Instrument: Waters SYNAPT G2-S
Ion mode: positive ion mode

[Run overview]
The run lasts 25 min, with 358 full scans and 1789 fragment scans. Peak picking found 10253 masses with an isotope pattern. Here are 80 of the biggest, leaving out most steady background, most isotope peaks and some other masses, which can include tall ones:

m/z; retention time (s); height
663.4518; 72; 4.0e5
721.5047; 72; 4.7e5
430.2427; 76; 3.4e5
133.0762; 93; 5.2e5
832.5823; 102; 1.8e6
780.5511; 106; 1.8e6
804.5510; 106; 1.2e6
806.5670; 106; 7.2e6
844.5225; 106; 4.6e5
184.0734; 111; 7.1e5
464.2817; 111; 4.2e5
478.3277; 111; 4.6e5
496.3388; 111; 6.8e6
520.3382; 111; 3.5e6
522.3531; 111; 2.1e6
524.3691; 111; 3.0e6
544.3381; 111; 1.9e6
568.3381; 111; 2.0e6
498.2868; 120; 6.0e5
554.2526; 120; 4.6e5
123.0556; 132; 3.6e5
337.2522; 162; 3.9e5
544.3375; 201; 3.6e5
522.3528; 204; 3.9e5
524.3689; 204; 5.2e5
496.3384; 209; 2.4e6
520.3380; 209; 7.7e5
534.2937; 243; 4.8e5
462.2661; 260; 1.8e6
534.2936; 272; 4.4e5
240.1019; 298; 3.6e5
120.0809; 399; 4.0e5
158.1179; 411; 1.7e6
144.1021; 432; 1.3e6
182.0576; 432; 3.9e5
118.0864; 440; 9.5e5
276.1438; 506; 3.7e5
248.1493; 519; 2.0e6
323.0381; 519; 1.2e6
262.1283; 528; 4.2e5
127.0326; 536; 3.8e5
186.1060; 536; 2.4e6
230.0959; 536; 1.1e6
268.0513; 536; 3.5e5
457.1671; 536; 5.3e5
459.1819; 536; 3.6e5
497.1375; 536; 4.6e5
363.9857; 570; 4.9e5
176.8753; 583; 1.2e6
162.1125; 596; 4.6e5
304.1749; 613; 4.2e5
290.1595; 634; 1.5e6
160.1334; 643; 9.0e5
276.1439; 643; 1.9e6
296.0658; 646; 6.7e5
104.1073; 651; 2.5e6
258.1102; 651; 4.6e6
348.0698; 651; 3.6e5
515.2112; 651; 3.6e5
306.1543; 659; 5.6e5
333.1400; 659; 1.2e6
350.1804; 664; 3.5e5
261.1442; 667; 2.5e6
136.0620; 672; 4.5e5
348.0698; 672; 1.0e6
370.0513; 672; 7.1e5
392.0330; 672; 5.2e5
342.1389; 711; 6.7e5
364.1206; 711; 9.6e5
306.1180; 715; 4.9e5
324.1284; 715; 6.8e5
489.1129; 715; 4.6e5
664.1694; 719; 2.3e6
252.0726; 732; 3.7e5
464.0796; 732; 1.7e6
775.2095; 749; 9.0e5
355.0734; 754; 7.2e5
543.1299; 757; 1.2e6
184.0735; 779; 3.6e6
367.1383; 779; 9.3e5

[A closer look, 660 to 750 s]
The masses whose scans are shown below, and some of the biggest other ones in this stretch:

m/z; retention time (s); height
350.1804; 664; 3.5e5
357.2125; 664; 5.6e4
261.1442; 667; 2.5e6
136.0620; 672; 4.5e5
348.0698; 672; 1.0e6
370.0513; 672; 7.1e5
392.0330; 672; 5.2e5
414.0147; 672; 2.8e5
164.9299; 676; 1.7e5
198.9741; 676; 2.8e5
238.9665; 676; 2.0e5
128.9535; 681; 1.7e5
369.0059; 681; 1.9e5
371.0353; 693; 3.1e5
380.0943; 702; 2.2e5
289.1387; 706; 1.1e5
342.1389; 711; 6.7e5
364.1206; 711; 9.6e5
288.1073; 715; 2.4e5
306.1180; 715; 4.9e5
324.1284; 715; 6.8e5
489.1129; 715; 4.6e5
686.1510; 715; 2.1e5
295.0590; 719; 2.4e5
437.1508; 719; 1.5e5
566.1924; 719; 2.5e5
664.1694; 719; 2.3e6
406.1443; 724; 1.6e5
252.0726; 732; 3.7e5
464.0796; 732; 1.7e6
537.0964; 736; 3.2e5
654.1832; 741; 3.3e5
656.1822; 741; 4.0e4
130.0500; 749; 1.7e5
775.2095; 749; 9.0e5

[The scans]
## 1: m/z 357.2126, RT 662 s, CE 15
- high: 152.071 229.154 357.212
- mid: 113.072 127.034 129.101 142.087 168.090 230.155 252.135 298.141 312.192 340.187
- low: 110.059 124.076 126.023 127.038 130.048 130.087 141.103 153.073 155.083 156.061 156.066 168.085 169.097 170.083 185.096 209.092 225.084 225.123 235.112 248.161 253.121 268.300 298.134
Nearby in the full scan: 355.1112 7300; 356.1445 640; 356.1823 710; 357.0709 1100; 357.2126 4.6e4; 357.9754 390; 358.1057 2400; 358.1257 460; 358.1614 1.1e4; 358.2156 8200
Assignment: Ion formula probably C16H29N4O5+.
Assigned peaks: 110.059 = C6H8NO+; 113.072 = C5H9N2O+; 124.076 = C7H10NO+; 127.038 = C6H7O3+; 129.101 = C6H13N2O+; 130.087 = C6H12NO2+; 141.103 = C7H13N2O+; 142.087 = C7H12NO2+; 152.071 = C8H10NO2+; 156.066 = C7H10NO3+; 168.090 = C8H12N2O2+•; 169.097 = C8H13N2O2+; 185.096 = C13H13O+; 209.092 = C10H13N2O3+; 225.123 = C11H17N2O3+; 229.154 = C11H21N2O3+; 252.135 = C12H18N3O3+; 298.141 = C13H20N3O5+; 312.192 = C15H26N3O4+; 340.187 = C16H26N3O5+; 357.212 = precursor

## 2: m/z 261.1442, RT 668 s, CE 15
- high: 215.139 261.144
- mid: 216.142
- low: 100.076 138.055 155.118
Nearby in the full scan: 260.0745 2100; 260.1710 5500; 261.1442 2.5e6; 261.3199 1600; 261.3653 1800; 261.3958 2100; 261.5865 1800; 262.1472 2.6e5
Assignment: Ion C11H21N2O5+, likely [M+H]+ of C11H20N2O5; structure open. Likely class: Carboxylic acids and derivatives.
Assigned peaks: 100.076 = C5H10NO+; 215.139 = C10H19N2O3+; 261.144 = precursor

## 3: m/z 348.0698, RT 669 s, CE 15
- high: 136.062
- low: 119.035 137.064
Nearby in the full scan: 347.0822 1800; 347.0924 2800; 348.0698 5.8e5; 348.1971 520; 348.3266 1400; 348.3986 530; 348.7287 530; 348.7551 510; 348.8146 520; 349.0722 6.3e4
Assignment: [M+H]+ of C10H14N5O7P; probably adenosine 5'-monophosphate, Nc1ncnc2c1ncn2C1OC(COP(=O)(O)O)C(O)C1O or a near isomer.
Assigned peaks: 119.035 = C5H3N4+; 136.062 = C5H6N5+
Structure candidates for C10H14N5O7P [M+H]+, most likely first: adenosine 5'-monophosphate, Nc1ncnc2c1ncn2C1OC(COP(=O)(O)O)C(O)C1O 30%; 3'-AMP, Nc1ncnc2c1ncn2C1OC(CO)C(OP(=O)(O)O)C1O 5%; 2'-Adenylic acid, Nc1ncnc2c1ncn2C1OC(CO)C(O)C1OP(=O)(O)O 4%; not listed 61%

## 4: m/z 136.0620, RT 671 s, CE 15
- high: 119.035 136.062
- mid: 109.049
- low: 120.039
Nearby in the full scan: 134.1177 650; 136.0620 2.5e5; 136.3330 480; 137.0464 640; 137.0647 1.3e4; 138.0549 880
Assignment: Comes out with scan 3, which has this ion among its fragments, so it may be a piece formed before the scan. Going by this scan only: Composition C5H6N5+; not identified further. Likely class: Imidazopyrimidines. Possibly formed in the source.
Assigned peaks: 119.035 = C5H3N4+; 136.062 = precursor

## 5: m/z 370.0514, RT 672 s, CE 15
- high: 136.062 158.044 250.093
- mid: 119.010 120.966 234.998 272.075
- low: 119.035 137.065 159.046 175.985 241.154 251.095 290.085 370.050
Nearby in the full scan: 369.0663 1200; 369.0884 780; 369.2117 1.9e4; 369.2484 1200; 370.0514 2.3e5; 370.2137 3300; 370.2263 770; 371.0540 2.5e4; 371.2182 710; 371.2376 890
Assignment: Comes out with scan 3, and the two masses fit one molecule, C10H14N5O7P, as [M+H]+ there and [M+Na]+ here. Level 3: C10H14N5O7P | [M+Na]+ | adenosine 5'-monophosphate or isomer | Nc1ncnc2c1ncn2C1OC(COP(=O)(O)O)C(O)C1O.
Assigned peaks: 119.010 = C5H4NaO2+; 136.062 = C5H6N5+; 175.985 = C3H3N3O4P+; 272.075 = C10H11N5NaO3+; 290.085 = C10H13N5NaO4+; 370.050 = precursor

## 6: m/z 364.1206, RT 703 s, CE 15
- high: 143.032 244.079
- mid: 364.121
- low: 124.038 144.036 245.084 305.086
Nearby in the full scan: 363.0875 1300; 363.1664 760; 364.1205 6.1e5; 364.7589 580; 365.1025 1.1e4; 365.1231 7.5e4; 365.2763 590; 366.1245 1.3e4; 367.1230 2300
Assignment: Ion C12H23NNaO10+, likely [M+Na]+ of C12H23NO10; structure open.
Assigned peaks: 124.038 = C4H7NNaO2+; 143.032 = C4H8NaO4+; 244.079 = C8H15NNaO6+; 364.121 = precursor

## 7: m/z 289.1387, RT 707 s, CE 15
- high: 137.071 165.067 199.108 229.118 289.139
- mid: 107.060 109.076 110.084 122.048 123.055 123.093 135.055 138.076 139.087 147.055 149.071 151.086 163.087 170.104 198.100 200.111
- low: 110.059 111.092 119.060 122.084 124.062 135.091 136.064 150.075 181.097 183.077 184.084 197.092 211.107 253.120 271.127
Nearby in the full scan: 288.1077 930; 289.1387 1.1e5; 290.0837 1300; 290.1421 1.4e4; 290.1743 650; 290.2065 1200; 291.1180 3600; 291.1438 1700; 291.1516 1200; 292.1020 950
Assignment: C12H21N2O6+ fits the precursor's mass; [M+H]+ of C12H20N2O6. Structure not assigned.
Assigned peaks: 107.060 = C6H7N2+; 109.076 = C6H9N2+; 110.059 = C6H8NO+; 111.092 = C6H11N2+; 119.060 = C7H7N2+; 123.055 = C6H7N2O+; 135.055 = C7H7N2O+; 135.091 = C8H11N2+; 137.071 = C7H9N2O+; 139.087 = C7H11N2O+; 147.055 = C8H7N2O+; 149.071 = C8H9N2O+; 151.086 = C8H11N2O+; 163.087 = C9H11N2O+; 181.097 = C9H13N2O2+; 183.077 = C8H11N2O3+; 197.092 = C9H13N2O3+; 198.100 = C9H14N2O3+•; 199.108 = C9H15N2O3+; 211.107 = C10H15N2O3+; 229.118 = C10H17N2O4+; 253.120 = C12H17N2O4+; 289.139 = precursor

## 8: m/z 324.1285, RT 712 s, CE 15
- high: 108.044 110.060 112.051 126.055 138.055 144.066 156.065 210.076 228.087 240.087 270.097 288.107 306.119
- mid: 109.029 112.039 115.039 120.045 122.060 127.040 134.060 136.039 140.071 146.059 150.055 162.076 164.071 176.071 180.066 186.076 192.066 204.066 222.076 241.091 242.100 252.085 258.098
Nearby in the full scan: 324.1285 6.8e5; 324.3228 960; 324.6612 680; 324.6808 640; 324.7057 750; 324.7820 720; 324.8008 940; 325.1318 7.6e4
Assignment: Composition C12H22NO9+; not identified further.
Assigned peaks: 108.044 = C6H6NO+; 109.029 = C6H5O2+; 110.060 = C6H8NO+; 112.039 = C5H6NO2+; 115.039 = C5H7O3+; 120.045 = C7H6NO+; 122.060 = C7H8NO+; 126.055 = C6H8NO2+; 127.040 = C6H7O3+; 134.060 = C8H8NO+; 136.039 = C7H6NO2+; 138.055 = C7H8NO2+; 140.071 = C7H10NO2+; 144.066 = C6H10NO3+; 146.059 = C9H8NO+; 150.055 = C8H8NO2+; 156.065 = C7H10NO3+; 162.076 = C6H12NO4+; 164.071 = C9H10NO2+; 176.071 = C10H10NO2+; 180.066 = C9H10NO3+; 186.076 = C8H12NO4+; 192.066 = C10H10NO3+; 204.066 = C11H10NO3+; 210.076 = C10H12NO4+; 222.076 = C11H12NO4+; 228.087 = C10H14NO5+; 240.087 = C11H14NO5+; 258.098 = C11H16NO6+; 270.097 = C12H16NO6+; 288.107 = C12H18NO7+; 306.119 = C12H20NO8+

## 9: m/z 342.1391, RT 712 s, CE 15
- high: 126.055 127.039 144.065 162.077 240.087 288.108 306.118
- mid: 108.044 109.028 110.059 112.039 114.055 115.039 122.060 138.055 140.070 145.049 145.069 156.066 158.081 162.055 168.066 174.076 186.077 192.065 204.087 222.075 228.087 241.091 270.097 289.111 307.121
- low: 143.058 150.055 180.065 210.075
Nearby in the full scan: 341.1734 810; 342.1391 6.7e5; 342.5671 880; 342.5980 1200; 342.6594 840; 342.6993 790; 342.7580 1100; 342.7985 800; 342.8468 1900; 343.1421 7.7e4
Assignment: Comes out with scan 6, and together they fit one molecule, C12H23NO10, as [M+Na]+ there and [M+H]+ here. So this ion is probably C12H24NO10+.
Assigned peaks: 108.044 = C6H6NO+; 109.028 = C6H5O2+; 110.059 = C6H8NO+; 112.039 = C5H6NO2+; 114.055 = C5H8NO2+; 115.039 = C5H7O3+; 122.060 = C7H8NO+; 126.055 = C6H8NO2+; 127.039 = C6H7O3+; 138.055 = C7H8NO2+; 140.070 = C7H10NO2+; 144.065 = C6H10NO3+; 145.049 = C6H9O4+; 150.055 = C8H8NO2+; 156.066 = C7H10NO3+; 158.081 = C7H12NO3+; 162.055 = C9H8NO2+; 162.077 = C6H12NO4+; 168.066 = C8H10NO3+; 174.076 = C7H12NO4+; 180.065 = C9H10NO3+; 186.077 = C8H12NO4+; 192.065 = C10H10NO3+; 204.087 = C8H14NO5+; 210.075 = C10H12NO4+; 222.075 = C11H12NO4+; 228.087 = C10H14NO5+; 240.087 = C11H14NO5+; 270.097 = C12H16NO6+; 288.108 = C12H18NO7+; 306.118 = C12H20NO8+
Structure candidates for C12H23NO10 [M+H]+, most likely first: O=C(CNC1C(O)OC(CO)C(O)C1O)C(O)C(O)C(O)CO 10%; O=CC(NCC(=O)C(O)C(O)C(O)CO)C(O)C(O)C(O)CO (in silico) 6%; not listed 84%

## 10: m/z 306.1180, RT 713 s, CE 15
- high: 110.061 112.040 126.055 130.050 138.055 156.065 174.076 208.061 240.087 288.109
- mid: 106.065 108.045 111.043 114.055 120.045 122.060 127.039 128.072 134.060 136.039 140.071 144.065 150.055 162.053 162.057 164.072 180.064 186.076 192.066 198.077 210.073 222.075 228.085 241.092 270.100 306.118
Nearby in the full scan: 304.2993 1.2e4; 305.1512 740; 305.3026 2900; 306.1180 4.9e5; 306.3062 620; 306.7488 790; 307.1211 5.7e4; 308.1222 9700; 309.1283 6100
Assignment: Elutes with scan 8, and together they fit one molecule, C12H21NO9, as [M+H]+ there and [M+H-H2O]+ here. So this ion is probably C12H20NO8+.
Assigned peaks: 106.065 = C7H8N+; 108.045 = C6H6NO+; 110.061 = C6H8NO+; 111.043 = C6H7O2+; 112.040 = C5H6NO2+; 114.055 = C5H8NO2+; 120.045 = C7H6NO+; 122.060 = C7H8NO+; 126.055 = C6H8NO2+; 127.039 = C6H7O3+; 128.072 = C6H10NO2+; 130.050 = C5H8NO3+; 134.060 = C8H8NO+; 136.039 = C7H6NO2+; 138.055 = C7H8NO2+; 140.071 = C7H10NO2+; 144.065 = C6H10NO3+; 150.055 = C8H8NO2+; 156.065 = C7H10NO3+; 174.076 = C7H12NO4+; 186.076 = C8H12NO4+; 192.066 = C10H10NO3+; 198.077 = C9H12NO4+; 208.061 = C10H10NO4+; 222.075 = C11H12NO4+; 240.087 = C11H14NO5+; 306.118 = precursor
Structure candidates for C12H23NO10 [M+H-2H2O]+, most likely first: O=C(CNC1C(O)OC(CO)C(O)C1O)C(O)C(O)C(O)CO 11%; not listed 89%

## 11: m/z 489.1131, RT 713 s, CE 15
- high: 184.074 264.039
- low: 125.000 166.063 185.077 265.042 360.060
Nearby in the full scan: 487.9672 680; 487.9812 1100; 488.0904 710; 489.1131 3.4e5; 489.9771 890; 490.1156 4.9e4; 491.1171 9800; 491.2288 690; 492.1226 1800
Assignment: Level 2: Citicoline | C14H26N4O11P2 | [M+H]+ | n1c(N)ccn(C2OC(COP(=O)(O)OP(=O)([O-])OCC[N+](C)(C)C)C(O)C2O)c1=O.
Assigned peaks: 125.000 = C2H6O4P+; 166.063 = C5H13NO3P+; 184.074 = C5H15NO4P+ phosphocholine head group

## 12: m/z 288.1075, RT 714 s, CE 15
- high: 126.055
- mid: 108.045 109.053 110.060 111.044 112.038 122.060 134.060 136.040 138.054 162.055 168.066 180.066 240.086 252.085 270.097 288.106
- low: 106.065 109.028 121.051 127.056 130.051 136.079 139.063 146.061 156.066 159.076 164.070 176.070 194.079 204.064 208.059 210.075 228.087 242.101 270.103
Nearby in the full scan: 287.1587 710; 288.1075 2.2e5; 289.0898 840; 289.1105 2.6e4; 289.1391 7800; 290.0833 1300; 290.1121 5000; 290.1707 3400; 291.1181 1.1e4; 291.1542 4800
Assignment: Elutes with scan 8, and the two masses fit one molecule, C12H21NO9, as [M+H]+ there and [M+H-2H2O]+ here. That would make the ion C12H18NO7+.
Assigned peaks: 106.065 = C7H8N+; 108.045 = C6H6NO+; 109.028 = C6H5O2+; 109.053 = C6H7NO+•; 110.060 = C6H8NO+; 111.044 = C6H7O2+; 122.060 = C7H8NO+; 126.055 = C6H8NO2+; 130.051 = C5H8NO3+; 134.060 = C8H8NO+; 136.040 = C7H6NO2+; 138.054 = C7H8NO2+; 156.066 = C7H10NO3+; 162.055 = C9H8NO2+; 164.070 = C9H10NO2+; 168.066 = C8H10NO3+; 176.070 = C10H10NO2+; 180.066 = C9H10NO3+; 228.087 = C10H14NO5+; 240.086 = C11H14NO5+; 270.097 = C12H16NO6+; 288.106 = precursor

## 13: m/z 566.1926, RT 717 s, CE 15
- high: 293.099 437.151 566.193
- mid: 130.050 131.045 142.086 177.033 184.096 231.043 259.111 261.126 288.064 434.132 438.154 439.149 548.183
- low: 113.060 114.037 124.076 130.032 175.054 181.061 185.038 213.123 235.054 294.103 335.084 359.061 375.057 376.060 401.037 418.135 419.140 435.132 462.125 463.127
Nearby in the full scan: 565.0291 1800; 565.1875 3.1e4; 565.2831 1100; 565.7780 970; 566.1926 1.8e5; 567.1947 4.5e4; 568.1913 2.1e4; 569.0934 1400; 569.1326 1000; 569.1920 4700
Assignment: Precursor ion composition C30H25FN7O4+; no structure assigned.
Assigned peaks: 113.060 = C6H9O2+; 130.050 = C5H8NO3+; 131.045 = C4H7N2O3+; 142.086 = C7H12NO2+; 335.084 = C19H12FN2O3+; 418.135 = C27H17FN3O+; 439.149 = C24H19N6O3+; 462.125 = C28H17FN3O3+; 548.183 = C30H23FN7O3+; 566.193 = precursor

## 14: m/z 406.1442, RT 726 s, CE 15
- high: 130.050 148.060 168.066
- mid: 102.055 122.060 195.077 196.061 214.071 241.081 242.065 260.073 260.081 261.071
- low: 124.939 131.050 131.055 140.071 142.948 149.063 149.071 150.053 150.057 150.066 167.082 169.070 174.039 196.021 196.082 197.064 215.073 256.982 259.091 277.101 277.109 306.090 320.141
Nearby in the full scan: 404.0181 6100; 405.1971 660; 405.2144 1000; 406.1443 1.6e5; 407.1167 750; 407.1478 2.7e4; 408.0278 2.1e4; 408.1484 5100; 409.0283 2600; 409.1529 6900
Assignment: Ion C15H24N3O10+, likely [M+H]+ of C15H23N3O10; structure open.
Assigned peaks: 102.055 = C4H8NO2+; 122.060 = C7H8NO+; 130.050 = C5H8NO3+; 140.071 = C7H10NO2+; 148.060 = C5H10NO4+; 149.071 = C8H9N2O+; 150.066 = C7H8N3O+; 167.082 = C8H11N2O2+; 168.066 = C8H10NO3+; 195.077 = C9H11N2O3+; 196.021 = C3H6N3O7+; 196.061 = C9H10NO4+; 214.071 = C9H12NO5+; 241.081 = C10H13N2O5+; 242.065 = C10H12NO6+; 259.091 = C10H15N2O6+; 260.073 = C5H14N3O9+; 260.081 = C13H12N2O4+•; 261.071 = C9H13N2O7+
Structure candidates for C15H23N3O10 [M+H]+, most likely first: H-gamma-Glu-gamma-Glu-Glu-OH, NC(CCC(=O)NC(CCC(=O)NC(CCC(=O)O)C(=O)O)C(=O)O)C(=O)O 44%; H-Glu-Glu-Glu-OH, NC(CCC(=O)O)C(=O)NC(CCC(=O)O)C(=O)NC(CCC(=O)O)C(=O)O 3%; not listed 53%

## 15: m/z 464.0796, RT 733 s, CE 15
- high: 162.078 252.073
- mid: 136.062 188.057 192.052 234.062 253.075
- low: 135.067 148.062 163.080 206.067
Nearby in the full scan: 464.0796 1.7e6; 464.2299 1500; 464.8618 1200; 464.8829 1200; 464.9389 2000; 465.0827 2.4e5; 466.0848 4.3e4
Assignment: Putatively 2-[[9-[(2S,3S,4R,5R)-3,4-dihydroxy-5-(phosphonooxymethyl)oxolan-2-yl]purin-6-yl]amino]butanedioic acid (C14H18N5O11P, [M+H]+): c12ncnc(NC(CC(=O)O)C(=O)O)c1ncn2C1OC(COP(=O)(O)O)C(O)C1O.
Assigned peaks: 136.062 = C5H6N5+ protonated adenine; 162.078 = C7H8N5+; 188.057 = C8H6N5O+; 192.052 = C7H6N5O2+; 206.067 = C8H8N5O2+

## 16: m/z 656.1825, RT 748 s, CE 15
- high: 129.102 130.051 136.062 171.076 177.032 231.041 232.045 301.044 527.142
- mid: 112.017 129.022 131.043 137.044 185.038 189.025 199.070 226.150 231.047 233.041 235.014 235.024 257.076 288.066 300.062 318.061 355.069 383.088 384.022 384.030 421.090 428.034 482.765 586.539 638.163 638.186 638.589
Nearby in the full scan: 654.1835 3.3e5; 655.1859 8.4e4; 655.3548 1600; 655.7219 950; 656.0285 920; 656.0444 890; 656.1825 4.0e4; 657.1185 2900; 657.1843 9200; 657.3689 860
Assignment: Losses from the precursor: C5H7NO3 to 527.142. Fragments with one fitting formula: 171.076 C7H11N2O3+, 129.102 C6H13N2O+. No formula scored well. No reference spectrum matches.

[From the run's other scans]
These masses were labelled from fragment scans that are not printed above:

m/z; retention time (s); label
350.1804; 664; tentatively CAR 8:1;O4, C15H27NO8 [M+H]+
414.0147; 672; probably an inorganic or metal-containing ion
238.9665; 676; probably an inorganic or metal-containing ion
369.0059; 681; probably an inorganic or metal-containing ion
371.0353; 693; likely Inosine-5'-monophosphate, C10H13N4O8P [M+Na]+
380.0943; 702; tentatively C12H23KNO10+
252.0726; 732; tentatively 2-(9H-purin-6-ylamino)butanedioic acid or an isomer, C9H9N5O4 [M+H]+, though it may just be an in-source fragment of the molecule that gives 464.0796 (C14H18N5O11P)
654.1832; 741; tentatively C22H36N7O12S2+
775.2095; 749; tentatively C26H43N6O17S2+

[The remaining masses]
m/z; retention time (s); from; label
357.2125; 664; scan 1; tentatively C16H29N4O5+
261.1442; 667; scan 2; probably C11H20N2O5 [M+H]+
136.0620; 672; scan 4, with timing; C5H6N5+, probably an in-source fragment of the molecule that gives 348.0698 (likely adenosine 5'-monophosphate or an isomer)
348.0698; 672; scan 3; likely adenosine 5'-monophosphate or an isomer, C10H14N5O7P [M+H]+
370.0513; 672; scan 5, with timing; probably [M+Na]+ of the molecule that gives 348.0698 (likely adenosine 5'-monophosphate or an isomer)
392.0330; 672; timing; probably [M+2Na-H]+ of the molecule that gives 348.0698 (likely adenosine 5'-monophosphate or an isomer)
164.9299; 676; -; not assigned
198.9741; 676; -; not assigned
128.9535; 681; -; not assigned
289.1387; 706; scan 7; probably C12H20N2O6 [M+H]+
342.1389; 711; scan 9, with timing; probably [M+H]+ of the molecule that gives 364.1206 (C12H23NO10)
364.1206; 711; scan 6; probably C12H23NO10 [M+Na]+
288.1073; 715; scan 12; C12H18NO7+
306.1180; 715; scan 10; C12H20NO8+
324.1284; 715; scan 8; C12H22NO9+
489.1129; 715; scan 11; putatively Citicoline, C14H26N4O11P2 [M+H]+
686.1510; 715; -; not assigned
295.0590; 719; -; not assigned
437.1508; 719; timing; probably an in-source fragment of the molecule that gives 566.1924 (C30H25FN7O4+)
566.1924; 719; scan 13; C30H25FN7O4+
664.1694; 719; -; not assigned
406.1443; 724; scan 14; probably C15H23N3O10 [M+H]+
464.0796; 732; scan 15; putatively 2-[[9-[(2S,3S,4R,5R)-3,4-dihydroxy-5-(phosphonooxymethyl)oxolan-2-yl]purin-6-yl]amino]butanedioic acid, C14H18N5O11P [M+H]+
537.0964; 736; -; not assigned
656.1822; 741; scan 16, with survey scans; probably an isotope peak of 654.1832
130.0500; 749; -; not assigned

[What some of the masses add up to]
- At 672 s, 4 masses probably come from one molecule, likely adenosine 5'-monophosphate or an isomer (C10H14N5O7P): 348.0698 [M+H]+, 370.0513 [M+Na]+, 392.0330 [M+2Na-H]+ and 136.0620 fragment.
- At 711 s, 2 masses probably come from one molecule, C12H23NO10: 364.1206 [M+Na]+ and 342.1389 [M+H]+.